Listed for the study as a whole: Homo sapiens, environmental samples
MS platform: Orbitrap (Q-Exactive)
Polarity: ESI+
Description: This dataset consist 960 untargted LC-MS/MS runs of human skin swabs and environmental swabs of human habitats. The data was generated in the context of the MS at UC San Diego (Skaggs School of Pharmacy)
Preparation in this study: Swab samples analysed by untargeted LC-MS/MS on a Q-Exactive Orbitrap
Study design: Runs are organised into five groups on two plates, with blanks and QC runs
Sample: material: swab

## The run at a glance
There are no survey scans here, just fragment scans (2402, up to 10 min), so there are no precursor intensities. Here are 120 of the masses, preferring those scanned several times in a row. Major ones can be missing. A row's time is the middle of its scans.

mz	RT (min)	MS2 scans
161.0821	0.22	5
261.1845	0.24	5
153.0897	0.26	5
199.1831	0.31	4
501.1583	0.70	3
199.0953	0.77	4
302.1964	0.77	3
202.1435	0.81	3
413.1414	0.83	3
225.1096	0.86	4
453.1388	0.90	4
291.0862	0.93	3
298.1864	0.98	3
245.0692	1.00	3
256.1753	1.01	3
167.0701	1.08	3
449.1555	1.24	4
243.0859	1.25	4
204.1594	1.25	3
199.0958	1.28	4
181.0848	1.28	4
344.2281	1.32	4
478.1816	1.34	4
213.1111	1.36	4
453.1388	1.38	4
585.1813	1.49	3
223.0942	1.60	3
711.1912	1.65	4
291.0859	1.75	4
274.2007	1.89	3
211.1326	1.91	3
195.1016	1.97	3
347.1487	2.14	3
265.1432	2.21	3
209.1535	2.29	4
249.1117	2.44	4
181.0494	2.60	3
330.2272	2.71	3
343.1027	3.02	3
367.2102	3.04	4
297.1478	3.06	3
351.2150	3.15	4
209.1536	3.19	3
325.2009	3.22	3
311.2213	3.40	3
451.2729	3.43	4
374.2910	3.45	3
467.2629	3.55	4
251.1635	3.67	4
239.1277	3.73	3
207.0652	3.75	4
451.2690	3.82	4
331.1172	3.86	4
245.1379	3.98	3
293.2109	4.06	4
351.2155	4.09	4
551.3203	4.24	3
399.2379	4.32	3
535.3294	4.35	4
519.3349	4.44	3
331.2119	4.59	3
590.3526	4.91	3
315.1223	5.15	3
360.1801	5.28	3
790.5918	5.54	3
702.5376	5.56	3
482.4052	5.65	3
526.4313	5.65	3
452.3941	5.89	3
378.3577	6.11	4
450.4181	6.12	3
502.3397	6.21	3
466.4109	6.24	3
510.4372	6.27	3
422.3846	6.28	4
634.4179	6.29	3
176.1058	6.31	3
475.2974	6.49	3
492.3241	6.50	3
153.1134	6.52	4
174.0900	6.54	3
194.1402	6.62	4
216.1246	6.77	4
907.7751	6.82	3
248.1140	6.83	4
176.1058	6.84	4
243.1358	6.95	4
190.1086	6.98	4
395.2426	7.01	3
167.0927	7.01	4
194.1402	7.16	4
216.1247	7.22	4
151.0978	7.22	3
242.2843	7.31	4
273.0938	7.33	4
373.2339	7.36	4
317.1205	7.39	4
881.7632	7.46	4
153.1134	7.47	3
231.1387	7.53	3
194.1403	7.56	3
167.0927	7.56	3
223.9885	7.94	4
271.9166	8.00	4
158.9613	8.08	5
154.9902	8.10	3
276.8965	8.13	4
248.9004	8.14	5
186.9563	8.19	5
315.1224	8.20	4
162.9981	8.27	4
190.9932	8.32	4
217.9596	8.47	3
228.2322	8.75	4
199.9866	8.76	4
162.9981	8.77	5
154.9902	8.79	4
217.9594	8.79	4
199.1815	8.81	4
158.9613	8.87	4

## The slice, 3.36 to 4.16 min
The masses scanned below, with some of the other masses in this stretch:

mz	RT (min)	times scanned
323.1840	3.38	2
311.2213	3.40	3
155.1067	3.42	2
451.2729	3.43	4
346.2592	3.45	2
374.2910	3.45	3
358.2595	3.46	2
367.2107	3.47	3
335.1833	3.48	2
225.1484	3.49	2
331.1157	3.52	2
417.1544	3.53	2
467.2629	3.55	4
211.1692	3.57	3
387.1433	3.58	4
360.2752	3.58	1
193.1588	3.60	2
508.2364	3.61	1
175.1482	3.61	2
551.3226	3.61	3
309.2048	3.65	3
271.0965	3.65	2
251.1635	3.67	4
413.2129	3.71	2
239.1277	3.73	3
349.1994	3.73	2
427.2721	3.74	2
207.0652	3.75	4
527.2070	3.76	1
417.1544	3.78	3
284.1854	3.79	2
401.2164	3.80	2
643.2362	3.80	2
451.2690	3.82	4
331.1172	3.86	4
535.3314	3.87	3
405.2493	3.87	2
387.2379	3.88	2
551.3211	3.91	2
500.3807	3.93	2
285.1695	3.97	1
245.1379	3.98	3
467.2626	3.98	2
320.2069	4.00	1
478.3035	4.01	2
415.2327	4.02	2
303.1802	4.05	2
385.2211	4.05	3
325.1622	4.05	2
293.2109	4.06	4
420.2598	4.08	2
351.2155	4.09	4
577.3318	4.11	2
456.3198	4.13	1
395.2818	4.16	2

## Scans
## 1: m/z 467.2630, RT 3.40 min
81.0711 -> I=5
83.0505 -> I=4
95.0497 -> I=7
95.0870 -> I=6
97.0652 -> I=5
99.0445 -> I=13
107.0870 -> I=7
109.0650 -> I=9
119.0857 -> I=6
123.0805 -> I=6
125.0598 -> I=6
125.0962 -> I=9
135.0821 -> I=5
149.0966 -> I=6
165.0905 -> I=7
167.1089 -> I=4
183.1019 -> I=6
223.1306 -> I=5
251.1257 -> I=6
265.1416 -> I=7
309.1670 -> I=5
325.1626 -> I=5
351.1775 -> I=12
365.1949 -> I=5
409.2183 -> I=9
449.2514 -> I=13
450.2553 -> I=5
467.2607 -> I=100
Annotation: Best ion formula, uncertain: C23H40NaO8+. This scan alone may not settle the call.
Annotated peaks:
95.0497 C6H7O+
97.0652 C6H9O+
99.0445 C5H7O2+
109.0650 C7H9O+
119.0857 C9H11+
125.0598 C7H9O2+
149.0966 C10H13O+
165.0905 C10H13O2+
183.1019 C10H15O3+
223.1306 C11H20NaO3+
251.1257 C12H20NaO4+
265.1416 C13H22NaO4+
309.1670 C15H26NaO5+
325.1626 C15H26NaO6+
351.1775 C17H28NaO6+
365.1949 C18H30NaO6+
449.2514 C23H38NaO7+ (H2O lost)
467.2607 C23H40NaO8+ precursor

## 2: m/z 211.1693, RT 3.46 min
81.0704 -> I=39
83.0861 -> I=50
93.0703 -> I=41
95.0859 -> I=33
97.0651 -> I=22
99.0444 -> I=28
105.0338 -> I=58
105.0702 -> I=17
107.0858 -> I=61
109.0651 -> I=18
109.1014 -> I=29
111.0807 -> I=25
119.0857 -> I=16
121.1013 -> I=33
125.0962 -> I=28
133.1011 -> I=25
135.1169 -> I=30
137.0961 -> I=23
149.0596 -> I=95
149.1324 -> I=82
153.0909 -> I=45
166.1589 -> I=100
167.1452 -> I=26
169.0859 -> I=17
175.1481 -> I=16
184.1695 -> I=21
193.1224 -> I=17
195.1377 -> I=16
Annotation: Likely formula C13H22O2 ([M+H]+, ion C13H23O2+).
Annotated peaks:
81.0704 C6H9+
83.0861 C6H11+
93.0703 C7H9+
95.0859 C7H11+
97.0651 C6H9O+
99.0444 C5H7O2+
105.0702 C8H9+
107.0858 C8H11+
109.0651 C7H9O+
109.1014 C8H13+
111.0807 C7H11O+
121.1013 C9H13+ (C4H10O2 lost)
133.1011 C10H13+
135.1169 C10H15+ (C3H8O2 lost)
137.0961 C9H13O+ (C4H10O lost)
149.1324 C11H17+ (C2H6O2 lost)
153.0909 C9H13O2+ (C4H10 lost)
175.1481 C13H19+ (2 H2O lost)
195.1377 C12H19O2+ (CH4 lost)

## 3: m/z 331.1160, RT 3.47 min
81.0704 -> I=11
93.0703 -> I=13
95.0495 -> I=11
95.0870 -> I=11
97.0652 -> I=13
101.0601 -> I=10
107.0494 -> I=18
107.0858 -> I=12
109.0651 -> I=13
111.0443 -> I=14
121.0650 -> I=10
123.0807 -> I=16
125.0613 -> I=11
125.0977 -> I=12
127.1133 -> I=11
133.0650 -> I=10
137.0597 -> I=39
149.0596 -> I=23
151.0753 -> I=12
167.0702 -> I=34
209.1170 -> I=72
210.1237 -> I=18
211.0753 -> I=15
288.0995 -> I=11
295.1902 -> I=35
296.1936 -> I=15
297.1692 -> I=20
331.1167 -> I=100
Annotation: Low-mass fragments fit 121.0650 C8H9O+, 111.0443 C6H7O2+, 109.0651 C7H9O+, 107.0858 C8H11+, 107.0494 C7H7O+, 101.0601 C5H9O2+, 97.0652 C6H9O+, 95.0495 C6H7O+, 93.0703 C7H9+, 81.0704 C6H9+.

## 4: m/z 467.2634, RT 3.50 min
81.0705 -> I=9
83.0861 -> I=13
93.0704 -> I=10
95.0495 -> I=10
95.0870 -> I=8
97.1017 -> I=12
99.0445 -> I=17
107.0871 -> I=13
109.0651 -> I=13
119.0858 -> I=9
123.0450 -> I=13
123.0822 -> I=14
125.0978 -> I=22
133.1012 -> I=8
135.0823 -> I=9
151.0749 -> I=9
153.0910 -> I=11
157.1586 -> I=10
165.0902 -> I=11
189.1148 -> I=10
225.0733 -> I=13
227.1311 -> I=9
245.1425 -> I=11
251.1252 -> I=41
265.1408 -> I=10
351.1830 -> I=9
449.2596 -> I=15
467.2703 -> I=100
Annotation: Low-mass fragments fit 157.1586 C10H21O+, 133.1012 C10H13+, 119.0858 C9H11+, 109.0651 C7H9O+, 99.0445 C5H7O2+, 97.1017 C7H13+, 95.0495 C6H7O+, 93.0704 C7H9+.

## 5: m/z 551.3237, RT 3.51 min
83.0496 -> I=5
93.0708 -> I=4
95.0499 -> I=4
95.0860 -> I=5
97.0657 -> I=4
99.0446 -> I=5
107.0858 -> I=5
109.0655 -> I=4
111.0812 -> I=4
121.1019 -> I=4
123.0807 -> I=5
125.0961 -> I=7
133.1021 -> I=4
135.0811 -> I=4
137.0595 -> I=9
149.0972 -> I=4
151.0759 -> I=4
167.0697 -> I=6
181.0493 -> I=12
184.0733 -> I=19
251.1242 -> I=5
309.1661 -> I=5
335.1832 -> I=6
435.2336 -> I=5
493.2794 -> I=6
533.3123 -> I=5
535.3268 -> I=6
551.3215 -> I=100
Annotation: Low-mass fragments fit 151.0759 C9H11O2+, 107.0858 C8H11+, 99.0446 C5H7O2+, 95.0860 C7H11+, 83.0496 C5H7O+.

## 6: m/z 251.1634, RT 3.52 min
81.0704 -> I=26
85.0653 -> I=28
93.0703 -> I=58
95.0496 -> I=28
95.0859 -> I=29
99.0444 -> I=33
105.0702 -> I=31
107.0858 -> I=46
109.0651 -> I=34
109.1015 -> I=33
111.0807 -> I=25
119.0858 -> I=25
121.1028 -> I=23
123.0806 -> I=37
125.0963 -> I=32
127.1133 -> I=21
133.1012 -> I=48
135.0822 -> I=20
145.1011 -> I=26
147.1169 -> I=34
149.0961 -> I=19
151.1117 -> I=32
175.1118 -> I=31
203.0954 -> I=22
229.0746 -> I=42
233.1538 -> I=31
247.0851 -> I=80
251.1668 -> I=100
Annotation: Neutral losses: H2O to 233.1538. Low-mass fragments fit 151.1117 C10H15O+, 149.0961 C10H13O+, 147.1169 C11H15+, 145.1011 C11H13+, 133.1012 C10H13+, 119.0858 C9H11+, 111.0807 C7H11O+, 109.1015 C8H13+, 109.0651 C7H9O+, 107.0858 C8H11+, 105.0702 C8H9+, 99.0444 C5H7O2+, 95.0859 C7H11+, 95.0496 C6H7O+, 93.0703 C7H9+, 85.0653 C5H9O+, 81.0704 C6H9+.

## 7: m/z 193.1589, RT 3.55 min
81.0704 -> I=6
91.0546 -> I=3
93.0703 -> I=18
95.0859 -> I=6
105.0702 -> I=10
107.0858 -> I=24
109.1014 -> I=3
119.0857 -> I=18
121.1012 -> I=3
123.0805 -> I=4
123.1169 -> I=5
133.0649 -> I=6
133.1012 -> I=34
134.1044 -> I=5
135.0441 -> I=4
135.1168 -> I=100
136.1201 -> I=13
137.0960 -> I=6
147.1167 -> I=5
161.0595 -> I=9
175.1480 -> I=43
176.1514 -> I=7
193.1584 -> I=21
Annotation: Appears at about the same time as scan 2, and together they fit one molecule, C13H22O2, as [M+H]+ there and [M+H-H2O]+ here. That would make the ion C13H21O+.
Possible structures for C13H20O [M+H]+ (probability):
10% Ionone, CC(=O)C=CC1C(C)=CCCC1(C)C
5% 1-(3-methyl-6-prop-1-en-2-ylcyclohex-2-en-1-yl)propan-2-one, C=C(C)C1CCC(C)=CC1CC(C)=O
4% pseudoionone, CC(=O)C=CC=C(C)CCC=C(C)C
81% none of these
Annotated peaks:
81.0704 C6H9+
93.0703 C7H9+
95.0859 C7H11+ (C6H10O lost)
105.0702 C8H9+ (C5H12O lost)
107.0858 C8H11+ (C5H10O lost)
119.0857 C9H11+ (C4H10O lost)
123.1169 C9H15+ (C4H6O lost)
133.1012 C10H13+ (C3H8O lost)
135.1168 C10H15+ (C3H6O lost)
137.0960 C9H13O+ (C4H8 lost)
147.1167 C11H15+ (C2H6O lost)
175.1480 C13H19+ (H2O lost)
193.1584 C13H21O+ precursor

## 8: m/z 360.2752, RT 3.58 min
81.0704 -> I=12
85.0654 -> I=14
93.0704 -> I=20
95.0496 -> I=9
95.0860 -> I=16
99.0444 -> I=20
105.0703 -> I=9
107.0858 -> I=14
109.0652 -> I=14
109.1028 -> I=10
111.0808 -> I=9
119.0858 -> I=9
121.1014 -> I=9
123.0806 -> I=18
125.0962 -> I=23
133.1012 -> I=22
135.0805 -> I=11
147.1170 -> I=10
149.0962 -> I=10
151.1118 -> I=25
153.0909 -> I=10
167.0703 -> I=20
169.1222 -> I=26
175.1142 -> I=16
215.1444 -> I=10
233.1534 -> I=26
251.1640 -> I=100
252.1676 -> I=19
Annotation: Best ion formula, uncertain: C19H38NO5+. This ion alone may not settle the call.
Annotated peaks:
81.0704 C6H9+
85.0654 C5H9O+
93.0704 C7H9+
95.0496 C6H7O+
95.0860 C7H11+
99.0444 C5H7O2+
105.0703 C8H9+
107.0858 C8H11+
109.0652 C7H9O+
111.0808 C7H11O+
119.0858 C9H11+
121.1014 C9H13+
133.1012 C10H13+
147.1170 C11H15+
149.0962 C10H13O+
151.1118 C10H15O+
153.0909 C9H13O2+
167.0703 C9H11O3+
169.1222 C10H17O2+

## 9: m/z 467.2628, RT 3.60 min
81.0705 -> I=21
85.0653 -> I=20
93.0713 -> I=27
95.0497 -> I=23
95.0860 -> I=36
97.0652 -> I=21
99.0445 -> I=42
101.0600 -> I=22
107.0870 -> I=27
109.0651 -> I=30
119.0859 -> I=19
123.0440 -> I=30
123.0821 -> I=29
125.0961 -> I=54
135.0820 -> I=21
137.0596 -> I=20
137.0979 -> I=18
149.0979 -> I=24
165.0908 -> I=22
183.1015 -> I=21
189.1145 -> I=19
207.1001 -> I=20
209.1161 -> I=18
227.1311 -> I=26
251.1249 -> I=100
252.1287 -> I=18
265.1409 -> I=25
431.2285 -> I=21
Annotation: Low-mass fragments fit 123.0440 C7H7O2+, 119.0859 C9H11+, 109.0651 C7H9O+, 101.0600 C5H9O2+, 99.0445 C5H7O2+, 97.0652 C6H9O+, 95.0860 C7H11+, 95.0497 C6H7O+, 85.0653 C5H9O+.

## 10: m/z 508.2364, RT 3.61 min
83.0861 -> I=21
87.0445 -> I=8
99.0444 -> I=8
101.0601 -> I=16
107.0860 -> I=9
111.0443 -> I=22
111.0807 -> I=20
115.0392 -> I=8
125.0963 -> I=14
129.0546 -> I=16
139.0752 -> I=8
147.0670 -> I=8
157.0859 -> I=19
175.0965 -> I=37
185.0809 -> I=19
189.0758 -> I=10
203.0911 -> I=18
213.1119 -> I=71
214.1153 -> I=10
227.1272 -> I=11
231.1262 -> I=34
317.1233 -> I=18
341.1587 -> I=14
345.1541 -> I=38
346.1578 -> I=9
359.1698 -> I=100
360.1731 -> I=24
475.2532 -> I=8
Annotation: Low-mass fragments fit 157.0859 C8H13O3+, 147.0670 C7H7N4+, 129.0546 C6H9O3+, 115.0392 C5H7O3+, 111.0807 C7H11O+, 111.0443 C6H7O2+, 107.0860 C8H11+, 101.0601 C5H9O2+, 99.0444 C5H7O2+, 87.0445 C4H7O2+, 83.0861 C6H11+.

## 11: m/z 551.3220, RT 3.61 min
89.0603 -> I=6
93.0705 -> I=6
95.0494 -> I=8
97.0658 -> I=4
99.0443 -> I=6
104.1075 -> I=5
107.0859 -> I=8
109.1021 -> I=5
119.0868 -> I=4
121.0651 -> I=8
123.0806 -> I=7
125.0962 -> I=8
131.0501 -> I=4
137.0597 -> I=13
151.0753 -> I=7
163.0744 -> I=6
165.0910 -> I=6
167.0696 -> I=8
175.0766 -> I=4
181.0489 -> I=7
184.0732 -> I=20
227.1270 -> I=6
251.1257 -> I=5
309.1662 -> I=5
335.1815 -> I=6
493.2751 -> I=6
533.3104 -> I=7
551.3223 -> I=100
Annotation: Low-mass fragments fit 121.0651 C8H9O+, 107.0859 C8H11+, 104.1075 C5H14NO+, 99.0443 C5H7O2+, 95.0494 C6H7O+, 89.0603 C4H9O2+.

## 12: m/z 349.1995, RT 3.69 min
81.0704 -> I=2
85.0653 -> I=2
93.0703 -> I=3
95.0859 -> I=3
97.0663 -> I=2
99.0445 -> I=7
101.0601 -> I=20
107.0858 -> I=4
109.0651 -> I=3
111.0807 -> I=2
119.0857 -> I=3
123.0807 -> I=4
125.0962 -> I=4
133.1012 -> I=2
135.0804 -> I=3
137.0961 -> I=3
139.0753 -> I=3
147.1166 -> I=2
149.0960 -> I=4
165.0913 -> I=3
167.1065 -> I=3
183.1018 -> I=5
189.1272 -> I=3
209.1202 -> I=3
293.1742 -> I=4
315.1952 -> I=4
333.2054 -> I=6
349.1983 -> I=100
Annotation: Low-mass fragments fit 165.0913 C10H13O2+, 149.0960 C10H13O+, 147.1166 C11H15+, 137.0961 C9H13O+, 133.1012 C10H13+, 119.0857 C9H11+, 111.0807 C7H11O+, 109.0651 C7H9O+, 107.0858 C8H11+, 101.0601 C5H9O2+, 99.0445 C5H7O2+, 95.0859 C7H11+, 93.0703 C7H9+, 85.0653 C5H9O+, 81.0704 C6H9+.

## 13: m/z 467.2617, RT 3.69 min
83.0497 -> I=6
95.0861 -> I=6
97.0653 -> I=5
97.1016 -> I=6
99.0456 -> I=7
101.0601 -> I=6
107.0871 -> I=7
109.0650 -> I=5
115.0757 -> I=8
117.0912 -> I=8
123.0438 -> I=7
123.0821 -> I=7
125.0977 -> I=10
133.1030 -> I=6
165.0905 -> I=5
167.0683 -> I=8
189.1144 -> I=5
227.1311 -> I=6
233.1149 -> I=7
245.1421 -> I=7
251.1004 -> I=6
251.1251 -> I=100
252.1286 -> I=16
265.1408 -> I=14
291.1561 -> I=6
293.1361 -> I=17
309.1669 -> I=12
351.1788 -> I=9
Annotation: Low-mass fragments fit 123.0438 C7H7O2+, 117.0912 C6H13O2+, 115.0757 C6H11O2+, 109.0650 C7H9O+, 101.0601 C5H9O2+, 97.1016 C7H13+, 97.0653 C6H9O+, 95.0861 C7H11+.

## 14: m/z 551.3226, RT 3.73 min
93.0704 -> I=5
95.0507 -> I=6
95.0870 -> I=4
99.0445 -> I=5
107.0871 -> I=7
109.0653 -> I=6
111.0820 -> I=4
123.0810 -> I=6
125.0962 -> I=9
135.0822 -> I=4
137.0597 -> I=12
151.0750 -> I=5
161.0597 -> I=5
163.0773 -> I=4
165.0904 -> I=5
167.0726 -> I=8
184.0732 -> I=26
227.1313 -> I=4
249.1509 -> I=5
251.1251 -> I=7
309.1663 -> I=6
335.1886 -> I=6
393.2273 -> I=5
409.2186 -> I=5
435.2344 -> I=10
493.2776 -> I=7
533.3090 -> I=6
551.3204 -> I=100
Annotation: Low-mass fragments fit 109.0653 C7H9O+, 99.0445 C5H7O2+, 93.0704 C7H9+.

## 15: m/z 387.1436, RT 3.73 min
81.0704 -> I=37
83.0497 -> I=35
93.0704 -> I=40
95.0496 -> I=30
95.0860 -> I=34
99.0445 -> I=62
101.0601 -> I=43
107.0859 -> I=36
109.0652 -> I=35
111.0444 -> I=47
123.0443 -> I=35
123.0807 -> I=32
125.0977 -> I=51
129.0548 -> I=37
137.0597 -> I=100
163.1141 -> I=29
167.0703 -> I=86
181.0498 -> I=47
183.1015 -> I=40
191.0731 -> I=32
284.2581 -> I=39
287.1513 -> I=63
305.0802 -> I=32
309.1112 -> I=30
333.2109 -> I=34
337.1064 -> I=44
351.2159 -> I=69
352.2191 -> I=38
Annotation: Low-mass fragments fit 129.0548 C6H9O3+, 123.0443 C7H7O2+, 111.0444 C6H7O2+, 109.0652 C7H9O+, 107.0859 C8H11+, 101.0601 C5H9O2+, 99.0445 C5H7O2+, 95.0860 C7H11+, 95.0496 C6H7O+, 93.0704 C7H9+, 83.0497 C5H7O+, 81.0704 C6H9+.

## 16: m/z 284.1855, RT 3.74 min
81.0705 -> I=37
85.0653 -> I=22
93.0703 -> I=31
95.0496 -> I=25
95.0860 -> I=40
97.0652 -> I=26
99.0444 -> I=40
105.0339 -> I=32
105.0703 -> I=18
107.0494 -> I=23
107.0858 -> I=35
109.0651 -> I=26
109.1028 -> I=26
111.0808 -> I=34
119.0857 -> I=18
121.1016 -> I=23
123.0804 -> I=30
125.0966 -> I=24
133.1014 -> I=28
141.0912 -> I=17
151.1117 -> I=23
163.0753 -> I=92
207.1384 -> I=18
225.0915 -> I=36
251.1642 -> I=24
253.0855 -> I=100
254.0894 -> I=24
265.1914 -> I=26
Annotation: Likely formula C15H22O4 ([M+NH4]+, ion C15H26NO4+).
Annotated peaks:
81.0705 C6H9+
85.0653 C5H9O+
93.0703 C7H9+
95.0496 C6H7O+
95.0860 C7H11+
97.0652 C6H9O+
99.0444 C5H7O2+
105.0339 C7H5O+
105.0703 C8H9+
107.0494 C7H7O+
107.0858 C8H11+
109.0651 C7H9O+
111.0808 C7H11O+
119.0857 C9H11+
121.1016 C9H13+
133.1014 C10H13+
141.0912 C8H13O2+
151.1117 C10H15O+
207.1384 C13H19O2+ (C2H7NO2 lost)

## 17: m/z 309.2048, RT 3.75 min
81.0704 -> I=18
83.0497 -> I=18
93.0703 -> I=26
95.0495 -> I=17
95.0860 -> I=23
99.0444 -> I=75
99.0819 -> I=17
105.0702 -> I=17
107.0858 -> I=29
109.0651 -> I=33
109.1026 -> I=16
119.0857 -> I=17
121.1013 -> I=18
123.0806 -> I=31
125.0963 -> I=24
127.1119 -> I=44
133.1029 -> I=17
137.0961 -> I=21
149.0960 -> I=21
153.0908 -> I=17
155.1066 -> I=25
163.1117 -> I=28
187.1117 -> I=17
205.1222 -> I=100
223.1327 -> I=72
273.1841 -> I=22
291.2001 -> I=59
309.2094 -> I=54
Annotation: Neutral losses: 2 H2O to 273.1841. Low-mass fragments fit 163.1117 C11H15O+, 155.1066 C9H15O2+, 149.0960 C10H13O+, 137.0961 C9H13O+, 127.1119 C8H15O+, 121.1013 C9H13+, 119.0857 C9H11+, 109.0651 C7H9O+, 107.0858 C8H11+, 105.0702 C8H9+, 99.0444 C5H7O2+, 95.0860 C7H11+, 95.0495 C6H7O+, 93.0703 C7H9+, 83.0497 C5H7O+, 81.0704 C6H9+. Ranked ion formulas (unconfirmed): C18H29O4+ 0.38. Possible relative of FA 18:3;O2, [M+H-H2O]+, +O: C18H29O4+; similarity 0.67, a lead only.

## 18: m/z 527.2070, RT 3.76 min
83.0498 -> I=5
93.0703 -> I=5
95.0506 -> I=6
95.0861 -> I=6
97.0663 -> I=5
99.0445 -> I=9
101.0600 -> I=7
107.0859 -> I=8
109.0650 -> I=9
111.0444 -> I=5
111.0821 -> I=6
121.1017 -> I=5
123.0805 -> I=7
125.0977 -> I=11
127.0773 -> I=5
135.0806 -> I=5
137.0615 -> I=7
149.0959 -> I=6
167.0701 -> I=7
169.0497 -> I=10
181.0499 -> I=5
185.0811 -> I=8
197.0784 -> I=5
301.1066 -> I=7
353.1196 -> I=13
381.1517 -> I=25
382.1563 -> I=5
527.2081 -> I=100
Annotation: Low-mass fragments fit 169.0497 C8H9O4+, 149.0959 C10H13O+, 121.1017 C9H13+, 111.0444 C6H7O2+, 109.0650 C7H9O+, 107.0859 C8H11+, 101.0600 C5H9O2+, 99.0445 C5H7O2+, 95.0861 C7H11+, 93.0703 C7H9+.

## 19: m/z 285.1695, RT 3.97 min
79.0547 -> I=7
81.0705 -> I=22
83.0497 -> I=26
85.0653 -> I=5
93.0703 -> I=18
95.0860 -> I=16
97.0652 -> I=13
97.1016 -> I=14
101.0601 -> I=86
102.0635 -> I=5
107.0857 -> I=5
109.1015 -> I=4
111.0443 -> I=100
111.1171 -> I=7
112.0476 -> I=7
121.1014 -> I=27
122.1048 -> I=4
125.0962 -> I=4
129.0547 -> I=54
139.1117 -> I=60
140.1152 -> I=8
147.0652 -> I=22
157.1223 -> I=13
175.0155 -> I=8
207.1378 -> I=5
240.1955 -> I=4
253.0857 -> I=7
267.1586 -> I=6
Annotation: Ion formula C15H25O5+; adduct and structure open.
Annotated peaks:
79.0547 C6H7+
81.0705 C6H9+
83.0497 C5H7O+
85.0653 C5H9O+
93.0703 C7H9+
95.0860 C7H11+
97.0652 C6H9O+
97.1016 C7H13+
101.0601 C5H9O2+
107.0857 C8H11+
111.0443 C6H7O2+
111.1171 C8H15+
121.1014 C9H13+
129.0547 C6H9O3+
139.1117 C9H15O+
147.0652 C6H11O4+
157.1223 C9H17O2+
207.1378 C13H19O2+ (C2H6O3 lost)
267.1586 C15H23O4+ (H2O lost)

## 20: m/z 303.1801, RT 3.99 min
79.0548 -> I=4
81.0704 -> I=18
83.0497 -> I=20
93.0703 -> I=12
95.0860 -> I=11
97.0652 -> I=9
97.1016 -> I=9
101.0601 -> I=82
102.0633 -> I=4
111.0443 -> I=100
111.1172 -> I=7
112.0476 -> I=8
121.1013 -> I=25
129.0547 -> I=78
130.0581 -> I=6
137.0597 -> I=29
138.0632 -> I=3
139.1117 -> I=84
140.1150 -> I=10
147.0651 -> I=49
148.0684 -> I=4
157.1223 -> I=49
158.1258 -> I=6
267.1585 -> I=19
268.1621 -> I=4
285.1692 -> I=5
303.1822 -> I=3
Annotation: Ion formula C15H27O6+; adduct and structure open.
Annotated peaks:
81.0704 C6H9+
83.0497 C5H7O+
93.0703 C7H9+
95.0860 C7H11+
97.0652 C6H9O+
97.1016 C7H13+
101.0601 C5H9O2+
111.0443 C6H7O2+
111.1172 C8H15+
121.1013 C9H13+
129.0547 C6H9O3+
137.0597 C8H9O2+
139.1117 C9H15O+
147.0651 C6H11O4+
157.1223 C9H17O2+
267.1585 C15H23O4+ (2 H2O lost)
285.1692 C15H25O5+ (H2O lost)
303.1822 C15H27O6+ precursor

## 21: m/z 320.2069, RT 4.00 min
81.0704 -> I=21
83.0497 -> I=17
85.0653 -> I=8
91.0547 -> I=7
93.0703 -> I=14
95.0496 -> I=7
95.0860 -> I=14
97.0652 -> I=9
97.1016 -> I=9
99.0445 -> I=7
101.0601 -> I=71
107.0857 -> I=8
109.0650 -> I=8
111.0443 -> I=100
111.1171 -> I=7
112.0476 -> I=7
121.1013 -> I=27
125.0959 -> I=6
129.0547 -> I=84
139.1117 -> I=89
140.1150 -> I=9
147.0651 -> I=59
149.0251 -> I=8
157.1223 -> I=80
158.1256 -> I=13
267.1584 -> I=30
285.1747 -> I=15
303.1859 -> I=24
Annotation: Likely formula C15H26O6 ([M+NH4]+, ion C15H30NO6+).
Possible structures for C15H26O6 [M+NH4]+ (probability):
8% 2-hydroxy-2-(8-hydroxyoctan-2-yl)-1,3-dioxonane-4,9-dione, CC(CCCCCCO)C1(O)OC(=O)CCCCC(=O)O1
7% O=C(O)CCCCCCCCOC(=O)CCCCC(=O)O (in silico)
4% CC1(O)OC(=O)CCCCC(=O)OC1CCCCCCO
81% none of these
Annotated peaks:
81.0704 C6H9+
83.0497 C5H7O+
85.0653 C5H9O+
91.0547 C7H7+
93.0703 C7H9+
95.0496 C6H7O+
95.0860 C7H11+
97.0652 C6H9O+
97.1016 C7H13+
99.0445 C5H7O2+
101.0601 C5H9O2+
107.0857 C8H11+
109.0650 C7H9O+
111.0443 C6H7O2+
111.1171 C8H15+
121.1013 C9H13+
129.0547 C6H9O3+
139.1117 C9H15O+
147.0651 C6H11O4+
157.1223 C9H17O2+
267.1584 C15H23O4+ (2 H2O + NH3 lost)

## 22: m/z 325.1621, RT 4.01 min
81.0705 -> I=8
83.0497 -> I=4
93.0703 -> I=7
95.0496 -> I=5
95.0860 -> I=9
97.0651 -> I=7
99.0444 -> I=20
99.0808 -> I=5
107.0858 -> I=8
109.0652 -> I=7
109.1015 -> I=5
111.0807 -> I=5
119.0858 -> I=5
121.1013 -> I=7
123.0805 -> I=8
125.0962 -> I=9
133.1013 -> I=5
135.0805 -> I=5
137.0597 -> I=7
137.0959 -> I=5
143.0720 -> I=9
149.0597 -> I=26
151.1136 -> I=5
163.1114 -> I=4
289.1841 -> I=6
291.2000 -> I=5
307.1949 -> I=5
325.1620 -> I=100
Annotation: Elutes with scan 21, and the two masses fit one molecule, C15H26O6, as [M+NH4]+ there and [M+Na]+ here. So this ion is probably C15H26NaO6+.
Annotated peaks:
81.0705 C6H9+
83.0497 C5H7O+
93.0703 C7H9+
95.0496 C6H7O+
95.0860 C7H11+
97.0651 C6H9O+
99.0444 C5H7O2+
99.0808 C6H11O+
107.0858 C8H11+
109.0652 C7H9O+
109.1015 C8H13+
111.0807 C7H11O+
119.0858 C9H11+
121.1013 C9H13+
133.1013 C10H13+
137.0597 C8H9O2+
137.0959 C9H13O+
149.0597 C9H9O2+
163.1114 C11H15O+
325.1620 C15H26NaO6+ precursor

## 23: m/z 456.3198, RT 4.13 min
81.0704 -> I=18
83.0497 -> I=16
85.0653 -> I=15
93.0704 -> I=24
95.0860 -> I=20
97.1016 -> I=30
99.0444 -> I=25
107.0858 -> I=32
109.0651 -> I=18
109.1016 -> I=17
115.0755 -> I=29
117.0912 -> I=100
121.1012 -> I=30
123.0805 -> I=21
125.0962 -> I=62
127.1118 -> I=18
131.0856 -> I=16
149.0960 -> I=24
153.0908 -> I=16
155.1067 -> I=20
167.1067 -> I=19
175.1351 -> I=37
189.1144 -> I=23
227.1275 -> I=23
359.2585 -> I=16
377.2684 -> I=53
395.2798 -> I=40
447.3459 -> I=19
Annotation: Low-mass fragments fit 155.1067 C9H15O2+, 149.0960 C10H13O+, 131.0856 C10H11+, 127.1118 C8H15O+, 121.1012 C9H13+, 117.0912 C6H13O2+, 115.0755 C6H11O2+, 109.1016 C8H13+, 109.0651 C7H9O+, 107.0858 C8H11+, 99.0444 C5H7O2+, 97.1016 C7H13+, 95.0860 C7H11+, 93.0704 C7H9+, 85.0653 C5H9O+, 83.0497 C5H7O+, 81.0704 C6H9+.

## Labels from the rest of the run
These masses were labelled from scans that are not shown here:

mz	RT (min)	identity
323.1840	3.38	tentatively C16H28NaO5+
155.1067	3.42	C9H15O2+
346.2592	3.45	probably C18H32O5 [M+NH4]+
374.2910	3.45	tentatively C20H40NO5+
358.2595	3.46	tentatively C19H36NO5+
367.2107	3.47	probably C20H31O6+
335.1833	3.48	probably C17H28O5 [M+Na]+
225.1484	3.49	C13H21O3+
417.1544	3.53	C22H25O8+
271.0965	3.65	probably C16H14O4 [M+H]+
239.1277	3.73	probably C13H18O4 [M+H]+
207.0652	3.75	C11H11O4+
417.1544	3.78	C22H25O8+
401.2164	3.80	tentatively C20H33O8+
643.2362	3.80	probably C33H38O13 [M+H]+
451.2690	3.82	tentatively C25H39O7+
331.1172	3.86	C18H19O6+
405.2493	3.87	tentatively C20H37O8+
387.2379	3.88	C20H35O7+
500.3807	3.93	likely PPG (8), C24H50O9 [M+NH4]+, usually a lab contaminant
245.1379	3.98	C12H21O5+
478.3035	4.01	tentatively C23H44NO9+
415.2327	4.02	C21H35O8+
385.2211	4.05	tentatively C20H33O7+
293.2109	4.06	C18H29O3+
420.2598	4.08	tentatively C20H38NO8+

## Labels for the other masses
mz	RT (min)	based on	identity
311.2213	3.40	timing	probably [M+H-H2O]+ of the molecule that gives 346.2592 (C18H32O5)
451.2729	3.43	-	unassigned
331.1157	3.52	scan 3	unassigned
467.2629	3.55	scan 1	tentatively C23H40NaO8+
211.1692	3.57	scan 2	probably C13H22O2 [M+H]+
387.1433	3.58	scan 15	unassigned
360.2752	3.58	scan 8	tentatively C19H38NO5+
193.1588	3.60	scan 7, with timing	probably [M+H-H2O]+ of the molecule that gives 211.1692 (C13H22O2)
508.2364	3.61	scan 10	unassigned
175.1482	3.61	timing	probably [M+H-2H2O]+ of the molecule that gives 211.1692 (C13H22O2)
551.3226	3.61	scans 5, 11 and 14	unassigned
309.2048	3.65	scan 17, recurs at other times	unassigned (perhaps background, or a peak's tail)
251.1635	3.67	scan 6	unassigned
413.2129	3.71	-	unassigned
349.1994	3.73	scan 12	unassigned
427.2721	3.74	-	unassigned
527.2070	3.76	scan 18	unassigned
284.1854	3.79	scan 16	probably C15H22O4 [M+NH4]+
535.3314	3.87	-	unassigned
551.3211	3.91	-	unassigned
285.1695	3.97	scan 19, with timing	probably [M+H-H2O]+ of the molecule that gives 320.2069 (C15H26O6)
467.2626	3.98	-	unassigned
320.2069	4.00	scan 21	probably C15H26O6 [M+NH4]+
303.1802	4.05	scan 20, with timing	probably [M+H]+ of the molecule that gives 320.2069 (C15H26O6)
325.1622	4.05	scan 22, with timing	probably [M+Na]+ of the molecule that gives 320.2069 (C15H26O6)
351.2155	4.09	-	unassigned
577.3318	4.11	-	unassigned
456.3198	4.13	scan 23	unassigned
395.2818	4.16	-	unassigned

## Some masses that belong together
- At 3.45 min, 2 masses probably come from one molecule, C18H32O5: 346.2592 [M+NH4]+ and 311.2213 [M+H-H2O]+.
- At 3.57 min, 3 masses probably come from one molecule, C13H22O2: 211.1692 [M+H]+, 193.1588 [M+H-H2O]+ and 175.1482 [M+H-2H2O]+.
- At 4.00 min, 4 masses probably come from one molecule, C15H26O6: 320.2069 [M+NH4]+, 303.1802 [M+H]+, 325.1622 [M+Na]+ and 285.1695 [M+H-H2O]+.